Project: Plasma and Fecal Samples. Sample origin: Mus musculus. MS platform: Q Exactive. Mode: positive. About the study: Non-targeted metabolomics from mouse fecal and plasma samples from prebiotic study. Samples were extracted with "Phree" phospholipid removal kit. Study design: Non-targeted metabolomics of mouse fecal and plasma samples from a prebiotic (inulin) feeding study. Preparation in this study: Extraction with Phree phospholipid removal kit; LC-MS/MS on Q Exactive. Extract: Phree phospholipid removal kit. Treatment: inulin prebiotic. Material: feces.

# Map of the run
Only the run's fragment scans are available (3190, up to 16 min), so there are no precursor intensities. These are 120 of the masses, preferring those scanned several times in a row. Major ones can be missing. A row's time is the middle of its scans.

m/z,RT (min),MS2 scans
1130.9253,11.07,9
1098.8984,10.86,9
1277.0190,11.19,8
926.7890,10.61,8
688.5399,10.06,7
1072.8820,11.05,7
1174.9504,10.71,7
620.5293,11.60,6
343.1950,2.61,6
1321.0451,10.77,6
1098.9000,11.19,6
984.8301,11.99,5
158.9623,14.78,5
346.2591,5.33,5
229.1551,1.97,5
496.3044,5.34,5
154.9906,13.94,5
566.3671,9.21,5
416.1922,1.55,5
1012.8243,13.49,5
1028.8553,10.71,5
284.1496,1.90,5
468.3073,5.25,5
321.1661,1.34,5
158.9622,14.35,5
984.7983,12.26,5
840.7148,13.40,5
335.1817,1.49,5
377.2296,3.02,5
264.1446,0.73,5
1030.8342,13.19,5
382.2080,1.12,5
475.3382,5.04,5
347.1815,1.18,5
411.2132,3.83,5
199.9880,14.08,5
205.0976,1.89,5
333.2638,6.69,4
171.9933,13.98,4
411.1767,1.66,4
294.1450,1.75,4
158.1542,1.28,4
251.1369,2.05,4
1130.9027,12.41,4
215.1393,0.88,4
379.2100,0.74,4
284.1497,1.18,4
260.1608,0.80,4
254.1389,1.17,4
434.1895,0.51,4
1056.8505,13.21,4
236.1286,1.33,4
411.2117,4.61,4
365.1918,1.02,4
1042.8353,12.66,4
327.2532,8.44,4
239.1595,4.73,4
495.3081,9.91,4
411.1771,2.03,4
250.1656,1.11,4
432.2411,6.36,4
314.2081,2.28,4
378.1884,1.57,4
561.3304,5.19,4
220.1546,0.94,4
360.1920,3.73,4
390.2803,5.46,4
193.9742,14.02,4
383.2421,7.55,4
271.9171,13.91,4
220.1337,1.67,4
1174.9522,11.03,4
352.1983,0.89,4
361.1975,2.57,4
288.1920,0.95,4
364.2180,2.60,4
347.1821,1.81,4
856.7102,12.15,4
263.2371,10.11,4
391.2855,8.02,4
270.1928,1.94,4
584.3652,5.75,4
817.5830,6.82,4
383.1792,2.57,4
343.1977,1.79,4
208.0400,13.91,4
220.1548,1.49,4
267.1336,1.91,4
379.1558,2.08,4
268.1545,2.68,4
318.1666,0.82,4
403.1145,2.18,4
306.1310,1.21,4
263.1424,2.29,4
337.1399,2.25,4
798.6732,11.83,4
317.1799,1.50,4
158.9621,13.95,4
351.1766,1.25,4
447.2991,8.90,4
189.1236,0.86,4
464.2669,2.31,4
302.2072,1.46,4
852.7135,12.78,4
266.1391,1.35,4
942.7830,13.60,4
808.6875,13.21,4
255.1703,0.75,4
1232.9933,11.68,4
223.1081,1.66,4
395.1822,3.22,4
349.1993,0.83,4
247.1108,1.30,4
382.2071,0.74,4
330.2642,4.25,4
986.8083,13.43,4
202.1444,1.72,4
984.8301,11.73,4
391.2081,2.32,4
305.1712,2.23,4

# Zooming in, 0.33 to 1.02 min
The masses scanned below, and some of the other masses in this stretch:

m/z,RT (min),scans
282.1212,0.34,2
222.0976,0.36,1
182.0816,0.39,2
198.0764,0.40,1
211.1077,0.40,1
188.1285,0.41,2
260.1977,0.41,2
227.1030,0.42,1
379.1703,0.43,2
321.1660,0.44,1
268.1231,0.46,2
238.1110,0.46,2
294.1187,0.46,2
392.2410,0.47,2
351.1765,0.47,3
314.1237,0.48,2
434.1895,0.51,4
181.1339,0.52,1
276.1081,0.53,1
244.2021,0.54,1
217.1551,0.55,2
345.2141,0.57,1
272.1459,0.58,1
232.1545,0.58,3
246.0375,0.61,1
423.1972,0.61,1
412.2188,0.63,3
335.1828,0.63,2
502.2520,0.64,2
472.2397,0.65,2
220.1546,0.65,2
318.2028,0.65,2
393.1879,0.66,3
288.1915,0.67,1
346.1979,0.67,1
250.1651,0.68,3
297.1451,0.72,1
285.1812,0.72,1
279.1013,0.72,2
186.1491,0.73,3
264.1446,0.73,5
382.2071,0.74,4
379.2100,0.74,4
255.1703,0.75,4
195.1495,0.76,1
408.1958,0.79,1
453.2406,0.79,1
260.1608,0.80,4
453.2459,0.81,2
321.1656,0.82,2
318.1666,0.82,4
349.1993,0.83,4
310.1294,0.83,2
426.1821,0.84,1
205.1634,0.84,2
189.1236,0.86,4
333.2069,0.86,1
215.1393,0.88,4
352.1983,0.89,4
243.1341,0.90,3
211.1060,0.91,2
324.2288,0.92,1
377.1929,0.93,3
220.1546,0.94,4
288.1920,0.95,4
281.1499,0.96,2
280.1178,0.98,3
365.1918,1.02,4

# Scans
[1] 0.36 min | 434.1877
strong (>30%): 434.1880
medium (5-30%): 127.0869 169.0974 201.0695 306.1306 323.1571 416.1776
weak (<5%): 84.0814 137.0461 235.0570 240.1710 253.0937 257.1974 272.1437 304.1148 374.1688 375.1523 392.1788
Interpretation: Ion C17H32N5O4S2+, likely [M+H]+ of C17H31N5O4S2; structure open. Likely class: Carboxylic acids and derivatives.
Assigned peaks:
434.1880 precursor
416.1776 C17H30N5O3S2+
392.1788 C15H30N5O3S2+
375.1523 C15H27N4O3S2+
374.1688 C15H28N5O2S2+
323.1571 C12H27N4O2S2+
306.1306 C12H24N3O2S2+
304.1148 C12H22N3O2S2+
272.1437 C12H22N3O2S+
257.1974 C12H25N4O2+
240.1710 C12H22N3O2+
169.0974 C8H13N2O2+
127.0869 C6H11N2O+
84.0814 C5H10N+

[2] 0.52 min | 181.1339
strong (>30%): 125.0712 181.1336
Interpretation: Ion C10H17N2O+, likely [M+H]+ of C10H16N2O; structure open.
Assigned peaks:
181.1336 precursor
125.0712 C6H9N2O+

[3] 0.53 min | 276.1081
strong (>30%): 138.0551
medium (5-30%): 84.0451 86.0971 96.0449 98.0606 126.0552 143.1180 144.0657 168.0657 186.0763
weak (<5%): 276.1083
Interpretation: Ion formula C11H18NO7+; adduct and structure open.
Assigned peaks:
276.1083 precursor
186.0763 C8H12NO4+
168.0657 C8H10NO3+
144.0657 C6H10NO3+
138.0551 C7H8NO2+
126.0552 C6H8NO2+
98.0606 C5H8NO+
96.0449 C5H6NO+
86.0971 C5H12N+
84.0451 C4H6NO+

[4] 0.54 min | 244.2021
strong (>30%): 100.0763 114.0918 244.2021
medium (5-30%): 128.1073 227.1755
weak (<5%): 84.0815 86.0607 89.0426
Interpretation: Ion formula C12H26N3O2+; adduct and structure open. Likely class: Carboxylic acids and derivatives.
Assigned peaks:
244.2021 precursor
227.1755 C12H23N2O2+
128.1073 C7H14NO+
114.0918 C6H12NO+
100.0763 C5H10NO+
84.0815 C5H10N+

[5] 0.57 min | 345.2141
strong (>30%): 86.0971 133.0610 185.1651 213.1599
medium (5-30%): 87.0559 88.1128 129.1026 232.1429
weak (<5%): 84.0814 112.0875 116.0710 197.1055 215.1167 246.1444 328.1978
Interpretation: Ion C15H29N4O5+, likely [M+H]+ of C15H28N4O5; structure open. Likely class: Polypeptides.
Ranked candidates for C15H28N4O5 [M+H]+:
Val-Leu-Asn, CC(C)CC(NC(=O)C(N)C(C)C)C(=O)NC(CC(N)=O)C(=O)O 0.21
Val-Ile-Asn, CCC(C)C(NC(=O)C(N)C(C)C)C(=O)NC(CC(N)=O)C(=O)O 0.08
something else 0.71
Assigned peaks:
246.1444 C10H20N3O4+
213.1599 C11H21N2O2+
185.1651 C10H21N2O+
133.0610 C4H9N2O3+
129.1026 C6H13N2O+
88.1128 C5H14N+
87.0559 C3H7N2O+
86.0971 C5H12N+
84.0814 C5H10N+

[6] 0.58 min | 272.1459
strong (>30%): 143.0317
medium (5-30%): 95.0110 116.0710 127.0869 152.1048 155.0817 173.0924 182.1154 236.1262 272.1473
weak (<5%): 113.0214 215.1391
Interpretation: Tentatively CCCC(C)NC(C=O)C(O)C(O)C(O)CO or a related isomer (C11H23NO5, [M+Na]+). Likely class: Organooxygen compounds.
Ranked candidates for C11H23NO5 [M+Na]+:
CCCC(C)NC(C=O)C(O)C(O)C(O)CO 0.46
3,4,5,6-tetrahydroxy-2-(pentylamino)hexanal, CCCCCNC(C=O)C(O)C(O)C(O)CO 0.21
something else 0.33
Assigned peaks:
272.1473 precursor
182.1154 C8H17NNaO2+
152.1048 C7H15NNaO+
143.0317 C4H8NaO4+
116.0710 C5H10NO2+
95.0110 C3H4NaO2+

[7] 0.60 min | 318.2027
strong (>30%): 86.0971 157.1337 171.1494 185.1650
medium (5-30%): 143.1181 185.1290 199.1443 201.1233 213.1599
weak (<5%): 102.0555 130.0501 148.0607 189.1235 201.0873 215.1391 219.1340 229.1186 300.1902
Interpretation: Ion C14H28N3O5+, likely [M+H]+ of C14H27N3O5; structure open.
Assigned peaks:
219.1340 C9H19N2O4+
213.1599 C11H21N2O2+
201.1233 C9H17N2O3+
201.0873 C8H13N2O4+
199.1443 C10H19N2O2+
185.1650 C10H21N2O+
185.1290 C9H17N2O2+
171.1494 C9H19N2O+
157.1337 C8H17N2O+
148.0607 C5H10NO4+
143.1181 C7H15N2O+
86.0971 C5H12N+

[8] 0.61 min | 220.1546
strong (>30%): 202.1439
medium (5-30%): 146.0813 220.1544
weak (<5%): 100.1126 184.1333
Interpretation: Level 3: related to the [M+H]+ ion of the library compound, CCCC(C)NC(C=O)C(O)C(O)C(O)CO, with -CH2O (-30.0106 Da). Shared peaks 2, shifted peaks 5. That gives C10H21NO4 ([M+H]+). The link is tentative.
Assigned peaks:
220.1544 precursor
202.1439 C10H20NO3+
184.1333 C10H18NO2+
100.1126 C6H14N+

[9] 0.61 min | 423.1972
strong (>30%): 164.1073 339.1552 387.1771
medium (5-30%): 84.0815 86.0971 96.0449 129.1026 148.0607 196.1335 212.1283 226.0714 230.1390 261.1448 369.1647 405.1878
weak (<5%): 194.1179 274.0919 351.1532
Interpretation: Ion C17H31N2O10+, likely [M+H]+ of C17H30N2O10; structure open. Likely class: Carboxylic acids and derivatives.
Ranked candidates for C17H30N2O10 [M+H]+:
N-Fructosyl isoleucylglutamate, CCC(C)C(NCC1(O)OCC(O)C(O)C1O)C(=O)NC(CCC(=O)O)C(=O)O 0.14
CC(C)CC(NCC(=O)C(O)C(O)C(O)CO)C(=O)NC(CCC(=O)O)C(=O)O (in silico) 0.10
something else 0.76
Assigned peaks:
405.1878 C17H29N2O9+
387.1771 C17H27N2O8+
369.1647 C17H25N2O7+
339.1552 C16H23N2O6+
261.1448 C11H21N2O5+
230.1390 C11H20NO4+
226.0714 C10H12NO5+
212.1283 C11H18NO3+
196.1335 C11H18NO2+
194.1179 C11H16NO2+
164.1073 C10H14NO+
148.0607 C5H10NO4+
129.1026 C6H13N2O+
96.0449 C5H6NO+
86.0971 C5H12N+
84.0815 C5H10N+

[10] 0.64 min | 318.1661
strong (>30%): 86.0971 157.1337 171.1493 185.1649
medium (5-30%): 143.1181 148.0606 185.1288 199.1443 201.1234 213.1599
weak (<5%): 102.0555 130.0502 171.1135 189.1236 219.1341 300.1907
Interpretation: Ion C13H24N3O6+, likely [M+H]+ of C13H23N3O6; structure open. Likely class: Polypeptides.
Assigned peaks:
219.1341 C9H19N2O4+
213.1599 C11H21N2O2+
201.1234 C9H17N2O3+
199.1443 C10H19N2O2+
185.1649 C10H21N2O+
185.1288 C9H17N2O2+
171.1493 C9H19N2O+
157.1337 C8H17N2O+
148.0606 C5H10NO4+
143.1181 C7H15N2O+
130.0502 C5H8NO3+
86.0971 C5H12N+

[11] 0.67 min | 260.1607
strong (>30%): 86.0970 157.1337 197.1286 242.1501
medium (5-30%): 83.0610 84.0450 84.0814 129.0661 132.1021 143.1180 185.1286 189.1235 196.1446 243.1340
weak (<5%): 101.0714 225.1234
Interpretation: Ion C11H22N3O4+, likely [M+H]+ of C11H21N3O4; structure open. Likely class: Carboxylic acids and derivatives.
Ranked candidates for C11H21N3O4 [M+H]+:
Gln-Ile, CCC(C)C(NC(=O)C(N)CCC(N)=O)C(=O)O 0.10
Gln-Leu, CC(C)CC(NC(=O)C(N)CCC(N)=O)C(=O)O 0.06
something else 0.84
Assigned peaks:
243.1340 C11H19N2O4+
242.1501 C11H20N3O3+
197.1286 C10H17N2O2+
196.1446 C10H18N3O+
189.1235 C8H17N2O3+
185.1286 C9H17N2O2+
157.1337 C8H17N2O+
143.1180 C7H15N2O+
132.1021 C6H14NO2+
129.0661 C5H9N2O2+
101.0714 C4H9N2O+
86.0970 C5H12N+
84.0814 C5H10N+
84.0450 C4H6NO+
83.0610 C4H7N2+

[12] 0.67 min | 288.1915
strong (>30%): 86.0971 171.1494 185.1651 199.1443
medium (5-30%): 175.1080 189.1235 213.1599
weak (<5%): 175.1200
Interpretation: Ion C13H26N3O4+, likely [M+H]+ of C13H25N3O4; structure open. Likely class: Polypeptides.
Assigned peaks:
213.1599 C11H21N2O2+
199.1443 C10H19N2O2+
189.1235 C8H17N2O3+
185.1651 C10H21N2O+
175.1080 C7H15N2O3+
171.1494 C9H19N2O+
86.0971 C5H12N+

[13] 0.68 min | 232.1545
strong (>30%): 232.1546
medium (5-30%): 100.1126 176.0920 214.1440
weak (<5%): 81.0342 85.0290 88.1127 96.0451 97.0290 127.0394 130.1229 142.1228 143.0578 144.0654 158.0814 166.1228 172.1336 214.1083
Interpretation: Ion formula C11H22NO4+; adduct and structure open.
Assigned peaks:
232.1546 precursor
214.1440 C11H20NO3+
176.0920 C7H14NO4+
172.1336 C9H18NO2+
166.1228 C10H16NO+
158.0814 C7H12NO3+
144.0654 C6H10NO3+
142.1228 C8H16NO+
130.1229 C7H16NO+
127.0394 C6H7O3+
100.1126 C6H14N+
97.0290 C5H5O2+
96.0451 C5H6NO+
88.1127 C5H14N+
85.0290 C4H5O2+
81.0342 C5H5O+

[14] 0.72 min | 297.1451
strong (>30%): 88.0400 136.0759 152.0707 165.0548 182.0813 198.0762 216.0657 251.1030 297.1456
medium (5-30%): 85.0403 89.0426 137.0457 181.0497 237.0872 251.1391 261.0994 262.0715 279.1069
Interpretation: Ion C14H21N2O5+, likely [M+H]+ of C14H20N2O5; structure open.
Assigned peaks:
297.1456 precursor
261.0994 C14H15NO4+•
251.1391 C13H19N2O3+
251.1030 C12H15N2O4+
237.0872 C11H13N2O4+
216.0657 C12H10NO3+
198.0762 C9H12NO4+
182.0813 C9H12NO3+
181.0497 C9H9O4+
165.0548 C9H9O3+
152.0707 C8H10NO2+
136.0759 C8H10NO+
88.0400 C3H6NO2+
85.0403 C3H5N2O+

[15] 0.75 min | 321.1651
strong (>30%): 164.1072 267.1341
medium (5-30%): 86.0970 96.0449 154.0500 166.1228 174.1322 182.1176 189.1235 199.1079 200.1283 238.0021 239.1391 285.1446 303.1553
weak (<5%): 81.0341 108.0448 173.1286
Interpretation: Ion C13H25N2O7+, likely [M+H]+ of C13H24N2O7; structure open.
Assigned peaks:
303.1553 C13H23N2O6+
285.1446 C13H21N2O5+
267.1341 C13H19N2O4+
239.1391 C12H19N2O3+
200.1283 C10H18NO3+
199.1079 C9H15N2O3+
189.1235 C8H17N2O3+
182.1176 C10H16NO2+
173.1286 C8H17N2O2+
166.1228 C10H16NO+
164.1072 C10H14NO+
154.0500 C7H8NO3+
108.0448 C6H6NO+
96.0449 C5H6NO+
86.0970 C5H12N+
81.0341 C5H5O+

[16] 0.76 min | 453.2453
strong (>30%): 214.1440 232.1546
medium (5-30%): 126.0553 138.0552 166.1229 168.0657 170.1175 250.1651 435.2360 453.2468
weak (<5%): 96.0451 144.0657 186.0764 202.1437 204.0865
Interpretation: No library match. Ranked ion formulas (unconfirmed): C19H37N2O10+ 0.65. The first would be C19H36N2O10 as [M+H]+. If C19H37N2O10+: assigned ions: 435.2360 C19H35N2O9+, 250.1651 C11H24NO5+, 232.1546 C11H22NO4+, 214.1440 C11H20NO3+, 202.1437 C10H20NO3+, 170.1175 C9H16NO2+, 168.0657 C8H10NO3+, 166.1229 C10H16NO+, 138.0552 C7H8NO2+, 126.0553 C6H8NO2+.

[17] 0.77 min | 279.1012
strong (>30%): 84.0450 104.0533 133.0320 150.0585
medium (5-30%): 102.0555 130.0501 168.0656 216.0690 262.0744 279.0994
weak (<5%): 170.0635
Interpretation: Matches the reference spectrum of gamma-Glutamylmethionine. Formula C10H18N2O5S, ion [M+H]+, structure O=C(CCC(N)C(=O)O)NC(CCSC)C(=O)O. (Carboxylic acids and derivatives).
Assigned peaks:
279.0994 precursor
262.0744 C10H16NO5S+
216.0690 C9H14NO3S+
170.0635 C8H12NOS+
168.0656 C8H10NO3+
150.0585 C5H12NO2S+ (*NC(CCSC)C(=O)O)
133.0320 C5H9O2S+ (*C(CCSC)C(=O)O)
130.0501 C5H8NO3+ (*C(=O)CCC(N)C(=O)O)
104.0533 C4H10NS+
102.0555 C4H8NO2+ (*CCC(N)C(=O)O)
84.0450 C4H6NO+

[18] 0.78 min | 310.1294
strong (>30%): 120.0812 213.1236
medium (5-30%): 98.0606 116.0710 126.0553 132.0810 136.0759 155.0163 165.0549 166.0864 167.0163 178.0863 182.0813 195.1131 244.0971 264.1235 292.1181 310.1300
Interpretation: Ion formula probably C15H20NO6+.
Assigned peaks:
310.1300 precursor
292.1181 C15H18NO5+
264.1235 C14H18NO4+
244.0971 C14H14NO3+
182.0813 C9H12NO3+
178.0863 C10H12NO2+
166.0864 C9H12NO2+
165.0549 C9H9O3+
136.0759 C8H10NO+
132.0810 C9H10N+
126.0553 C6H8NO2+
120.0812 C8H10N+
116.0710 C5H10NO2+
98.0606 C5H8NO+

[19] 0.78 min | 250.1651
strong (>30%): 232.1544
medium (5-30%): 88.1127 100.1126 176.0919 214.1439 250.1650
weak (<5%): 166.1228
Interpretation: Ion C11H24NO5+, likely [M+H]+ of C11H23NO5; structure open. Likely class: Organooxygen compounds.
Ranked candidates for C11H23NO5 [M+H]+:
3,4,5,6-tetrahydroxy-2-(pentylamino)hexanal, CCCCCNC(C=O)C(O)C(O)C(O)CO 0.09
CC(C)CCNCC1OC(O)(CO)C(O)C1O 0.04
CC(C)CCNC(C=O)C(O)C(O)C(O)CO (in silico) 0.03
something else 0.84
Assigned peaks:
250.1650 precursor
232.1544 C11H22NO4+
214.1439 C11H20NO3+
176.0919 C7H14NO4+
166.1228 C10H16NO+
100.1126 C6H14N+
88.1127 C5H14N+

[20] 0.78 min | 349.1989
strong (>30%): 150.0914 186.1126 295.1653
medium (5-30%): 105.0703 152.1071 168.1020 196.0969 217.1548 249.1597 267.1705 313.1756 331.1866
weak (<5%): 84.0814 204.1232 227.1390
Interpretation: Ion C15H29N2O7+, likely [M+H]+ of C15H28N2O7; structure open. Likely class: Carboxylic acids and derivatives.
Assigned peaks:
331.1866 C15H27N2O6+
313.1756 C15H25N2O5+
295.1653 C15H23N2O4+
267.1705 C14H23N2O3+
249.1597 C14H21N2O2+
227.1390 C11H19N2O3+
217.1548 C10H21N2O3+
186.1126 C9H16NO3+
168.1020 C9H14NO2+
152.1071 C9H14NO+
150.0914 C9H12NO+
105.0703 C8H9+

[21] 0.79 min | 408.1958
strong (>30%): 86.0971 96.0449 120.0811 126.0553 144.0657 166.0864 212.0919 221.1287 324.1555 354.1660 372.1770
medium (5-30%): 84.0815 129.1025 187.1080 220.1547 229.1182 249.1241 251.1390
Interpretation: Ion C16H30N3O9+, likely [M+H]+ of C16H29N3O9; structure open.
Assigned peaks:
372.1770 C16H26N3O7+
354.1660 C16H24N3O6+
324.1555 C15H22N3O5+
251.1390 C13H19N2O3+
249.1241 C13H17N2O3+
229.1182 C10H17N2O4+
221.1287 C12H17N2O2+
220.1547 C10H22NO4+
212.0919 C10H14NO4+
187.1080 C8H15N2O3+
166.0864 C9H12NO2+
144.0657 C6H10NO3+
129.1025 C6H13N2O+
126.0553 C6H8NO2+
120.0811 C8H10N+
96.0449 C5H6NO+
86.0971 C5H12N+
84.0815 C5H10N+

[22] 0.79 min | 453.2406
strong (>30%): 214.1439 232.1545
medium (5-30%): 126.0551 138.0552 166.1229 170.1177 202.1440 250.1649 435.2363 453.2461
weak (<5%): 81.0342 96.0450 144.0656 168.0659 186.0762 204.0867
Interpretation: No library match. Formula: undetermined. By mass alone: 138.0552 C7H8NO2+, 126.0551 C6H8NO2+.

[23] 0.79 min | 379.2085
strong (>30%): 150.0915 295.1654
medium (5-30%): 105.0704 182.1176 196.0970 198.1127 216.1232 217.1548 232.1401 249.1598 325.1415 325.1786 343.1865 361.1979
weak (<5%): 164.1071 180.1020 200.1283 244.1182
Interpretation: Ion C16H31N2O8+, likely [M+H]+ of C16H30N2O8; structure open. Likely class: Carboxylic acids and derivatives.
Ranked candidates for C16H30N2O8 [M+H]+:
CC(C)C(NC(=O)C(NCC(=O)C(O)C(O)C(O)CO)C(C)C)C(=O)O (in silico) 0.15
CC(C)C(NC(=O)C(NCC1(O)OCC(O)C(O)C1O)C(C)C)C(=O)O (in silico) 0.04
something else 0.81
Assigned peaks:
361.1979 C16H29N2O7+
343.1865 C16H27N2O6+
295.1654 C15H23N2O4+
249.1598 C14H21N2O2+
217.1548 C10H21N2O3+
216.1232 C10H18NO4+
198.1127 C10H16NO3+
196.0970 C10H14NO3+
182.1176 C10H16NO2+
180.1020 C10H14NO2+
164.1071 C10H14NO+
150.0915 C9H12NO+
105.0704 C8H9+

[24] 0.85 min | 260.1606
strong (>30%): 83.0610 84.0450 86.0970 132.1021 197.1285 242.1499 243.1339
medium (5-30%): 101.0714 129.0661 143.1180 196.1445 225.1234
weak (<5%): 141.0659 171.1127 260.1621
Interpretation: Ion C11H22N3O4+, likely [M+H]+ of C11H21N3O4; structure open. Likely class: Carboxylic acids and derivatives.
Ranked candidates for C11H21N3O4 [M+H]+:
Gln-Ile, CCC(C)C(NC(=O)C(N)CCC(N)=O)C(=O)O 0.10
Gln-Leu, CC(C)CC(NC(=O)C(N)CCC(N)=O)C(=O)O 0.06
something else 0.84
Assigned peaks:
260.1621 precursor
243.1339 C11H19N2O4+
242.1499 C11H20N3O3+
225.1234 C11H17N2O3+
197.1285 C10H17N2O2+
196.1445 C10H18N3O+
171.1127 C8H15N2O2+
143.1180 C7H15N2O+
141.0659 C6H9N2O2+
132.1021 C6H14NO2+
129.0661 C5H9N2O2+
101.0714 C4H9N2O+
86.0970 C5H12N+
84.0450 C4H6NO+
83.0610 C4H7N2+

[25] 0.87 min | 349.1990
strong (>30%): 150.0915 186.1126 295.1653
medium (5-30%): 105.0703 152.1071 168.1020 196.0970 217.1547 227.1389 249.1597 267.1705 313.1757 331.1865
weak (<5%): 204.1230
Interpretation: Ion C15H29N2O7+, likely [M+H]+ of C15H28N2O7; structure open. Likely class: Carboxylic acids and derivatives.
Assigned peaks:
331.1865 C15H27N2O6+
313.1757 C15H25N2O5+
295.1653 C15H23N2O4+
267.1705 C14H23N2O3+
249.1597 C14H21N2O2+
227.1389 C11H19N2O3+
217.1547 C10H21N2O3+
186.1126 C9H16NO3+
168.1020 C9H14NO2+
152.1071 C9H14NO+
150.0915 C9H12NO+
105.0703 C8H9+

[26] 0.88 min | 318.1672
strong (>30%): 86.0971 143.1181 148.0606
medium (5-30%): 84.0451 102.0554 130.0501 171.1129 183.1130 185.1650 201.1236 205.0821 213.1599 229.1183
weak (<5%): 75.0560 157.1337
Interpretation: Ion C13H24N3O6+, likely [M+H]+ of C13H23N3O6; structure open. Likely class: Polypeptides.
Ranked candidates for C13H23N3O6 [M+H]+:
Leu-Gly-Glu, CC(C)CC(N)C(=O)NCC(=O)NC(CCC(=O)O)C(=O)O 0.10
Ile-Gly-Glu, CCC(C)C(N)C(=O)NCC(=O)NC(CCC(=O)O)C(=O)O 0.04
something else 0.86
Assigned peaks:
229.1183 C10H17N2O4+
213.1599 C11H21N2O2+
205.0821 C7H13N2O5+
201.1236 C9H17N2O3+
185.1650 C10H21N2O+
183.1130 C9H15N2O2+
171.1129 C8H15N2O2+
148.0606 C5H10NO4+
143.1181 C7H15N2O+
130.0501 C5H8NO3+
102.0554 C4H8NO2+
86.0971 C5H12N+
84.0451 C4H6NO+
75.0560 C2H7N2O+

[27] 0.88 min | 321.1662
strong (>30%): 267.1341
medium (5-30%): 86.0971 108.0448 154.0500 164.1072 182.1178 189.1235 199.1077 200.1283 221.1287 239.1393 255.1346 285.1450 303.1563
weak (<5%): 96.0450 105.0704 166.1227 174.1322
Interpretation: Ion C13H25N2O7+, likely [M+H]+ of C13H24N2O7; structure open.
Assigned peaks:
303.1563 C13H23N2O6+
285.1450 C13H21N2O5+
267.1341 C13H19N2O4+
255.1346 C12H19N2O4+
239.1393 C12H19N2O3+
221.1287 C12H17N2O2+
200.1283 C10H18NO3+
199.1077 C9H15N2O3+
189.1235 C8H17N2O3+
182.1178 C10H16NO2+
166.1227 C10H16NO+
164.1072 C10H14NO+
154.0500 C7H8NO3+
108.0448 C6H6NO+
105.0704 C8H9+
96.0450 C5H6NO+
86.0971 C5H12N+

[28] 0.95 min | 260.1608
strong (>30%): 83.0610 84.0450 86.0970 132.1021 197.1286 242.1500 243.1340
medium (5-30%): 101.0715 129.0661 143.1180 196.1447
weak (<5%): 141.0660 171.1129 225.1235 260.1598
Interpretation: Ion C11H22N3O4+, likely [M+H]+ of C11H21N3O4; structure open. Likely class: Carboxylic acids and derivatives.
Ranked candidates for C11H21N3O4 [M+H]+:
Gln-Ile, CCC(C)C(NC(=O)C(N)CCC(N)=O)C(=O)O 0.10
Gln-Leu, CC(C)CC(NC(=O)C(N)CCC(N)=O)C(=O)O 0.06
something else 0.84
Assigned peaks:
260.1598 precursor
243.1340 C11H19N2O4+
242.1500 C11H20N3O3+
225.1235 C11H17N2O3+
197.1286 C10H17N2O2+
196.1447 C10H18N3O+
171.1129 C8H15N2O2+
143.1180 C7H15N2O+
141.0660 C6H9N2O2+
132.1021 C6H14NO2+
129.0661 C5H9N2O2+
101.0715 C4H9N2O+
86.0970 C5H12N+
84.0450 C4H6NO+
83.0610 C4H7N2+

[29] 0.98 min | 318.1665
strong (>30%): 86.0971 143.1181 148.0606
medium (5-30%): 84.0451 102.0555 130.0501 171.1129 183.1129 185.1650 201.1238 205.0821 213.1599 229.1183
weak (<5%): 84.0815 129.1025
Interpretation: Ion C13H24N3O6+, likely [M+H]+ of C13H23N3O6; structure open. Likely class: Polypeptides.
Ranked candidates for C13H23N3O6 [M+H]+:
Leu-Gly-Glu, CC(C)CC(N)C(=O)NCC(=O)NC(CCC(=O)O)C(=O)O 0.10
Ile-Gly-Glu, CCC(C)C(N)C(=O)NCC(=O)NC(CCC(=O)O)C(=O)O 0.04
something else 0.86
Assigned peaks:
229.1183 C10H17N2O4+
213.1599 C11H21N2O2+
205.0821 C7H13N2O5+
201.1238 C9H17N2O3+
185.1650 C10H21N2O+
183.1129 C9H15N2O2+
171.1129 C8H15N2O2+
148.0606 C5H10NO4+
143.1181 C7H15N2O+
130.0501 C5H8NO3+
102.0555 C4H8NO2+
86.0971 C5H12N+
84.0451 C4H6NO+

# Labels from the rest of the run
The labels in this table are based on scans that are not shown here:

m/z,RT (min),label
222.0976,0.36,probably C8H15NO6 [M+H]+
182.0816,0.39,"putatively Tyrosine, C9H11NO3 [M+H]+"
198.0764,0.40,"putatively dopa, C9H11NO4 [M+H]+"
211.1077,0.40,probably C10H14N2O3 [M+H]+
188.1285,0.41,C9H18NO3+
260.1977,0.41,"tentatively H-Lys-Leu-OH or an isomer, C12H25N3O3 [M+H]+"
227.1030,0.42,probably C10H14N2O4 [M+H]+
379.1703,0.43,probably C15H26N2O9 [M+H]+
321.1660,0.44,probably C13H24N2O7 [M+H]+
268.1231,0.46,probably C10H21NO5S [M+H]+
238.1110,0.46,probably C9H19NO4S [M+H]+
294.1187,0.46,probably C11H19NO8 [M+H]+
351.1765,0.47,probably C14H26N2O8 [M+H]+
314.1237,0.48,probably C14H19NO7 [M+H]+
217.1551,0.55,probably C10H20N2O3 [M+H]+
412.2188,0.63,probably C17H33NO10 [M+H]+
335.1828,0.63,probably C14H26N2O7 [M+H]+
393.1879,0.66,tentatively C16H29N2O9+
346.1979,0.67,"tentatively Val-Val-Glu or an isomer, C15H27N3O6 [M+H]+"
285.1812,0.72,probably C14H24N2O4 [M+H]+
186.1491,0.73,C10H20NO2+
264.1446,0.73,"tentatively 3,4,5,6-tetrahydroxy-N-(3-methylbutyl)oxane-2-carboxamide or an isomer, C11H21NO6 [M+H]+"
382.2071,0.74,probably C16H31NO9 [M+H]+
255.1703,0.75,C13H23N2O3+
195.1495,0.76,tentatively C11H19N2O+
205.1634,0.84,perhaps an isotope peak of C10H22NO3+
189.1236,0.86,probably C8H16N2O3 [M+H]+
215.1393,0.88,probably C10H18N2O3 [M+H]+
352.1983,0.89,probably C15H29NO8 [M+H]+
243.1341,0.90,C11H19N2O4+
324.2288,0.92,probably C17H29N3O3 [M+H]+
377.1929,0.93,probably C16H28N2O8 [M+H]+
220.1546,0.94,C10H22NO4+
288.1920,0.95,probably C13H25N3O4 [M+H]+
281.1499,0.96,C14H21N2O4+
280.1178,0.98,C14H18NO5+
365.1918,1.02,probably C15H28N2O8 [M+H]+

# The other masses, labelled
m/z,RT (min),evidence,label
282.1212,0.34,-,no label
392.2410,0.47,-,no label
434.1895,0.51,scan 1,probably C17H31N5O4S2 [M+H]+
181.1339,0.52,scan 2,probably C10H16N2O [M+H]+
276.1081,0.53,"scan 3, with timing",probably [M+H-H2O]+ of the molecule that gives 294.1187 (C11H19NO8)
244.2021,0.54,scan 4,C12H26N3O2+
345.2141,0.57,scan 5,probably C15H28N4O5 [M+H]+
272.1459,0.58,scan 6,"tentatively CCCC(C)NC(C=O)C(O)C(O)C(O)CO or an isomer, C11H23NO5 [M+Na]+"
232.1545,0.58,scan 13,C11H22NO4+
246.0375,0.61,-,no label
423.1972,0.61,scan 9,probably C17H30N2O10 [M+H]+
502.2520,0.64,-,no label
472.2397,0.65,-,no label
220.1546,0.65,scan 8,probably C10H21NO4 [M+H]+
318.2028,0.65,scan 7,probably C14H27N3O5 [M+H]+
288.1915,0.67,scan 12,probably C13H25N3O4 [M+H]+
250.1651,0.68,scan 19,probably C11H23NO5 [M+H]+
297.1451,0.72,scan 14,probably C14H20N2O5 [M+H]+
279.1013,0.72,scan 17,"putatively gamma-Glutamylmethionine, C10H18N2O5S [M+H]+"
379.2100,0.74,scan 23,probably C16H30N2O8 [M+H]+
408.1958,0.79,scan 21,probably C16H29N3O9 [M+H]+
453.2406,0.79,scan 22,no label
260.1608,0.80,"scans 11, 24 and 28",probably C11H21N3O4 [M+H]+
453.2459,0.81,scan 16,no label
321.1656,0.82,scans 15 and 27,probably C13H24N2O7 [M+H]+
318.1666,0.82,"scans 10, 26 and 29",probably C13H23N3O6 [M+H]+
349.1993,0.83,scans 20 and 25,probably C15H28N2O7 [M+H]+
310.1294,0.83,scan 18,tentatively C15H20NO6+
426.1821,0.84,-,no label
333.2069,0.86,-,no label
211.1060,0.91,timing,probably [M+Na]+ of the molecule that gives 189.1236 (C8H16N2O3)

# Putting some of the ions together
- At 0.46 min, 2 masses probably come from one molecule, C11H19NO8: 294.1187 [M+H]+ and 276.1081 [M+H-H2O]+.
- At 0.86 min, 2 masses probably come from one molecule, C8H16N2O3: 189.1236 [M+H]+ and 211.1060 [M+Na]+.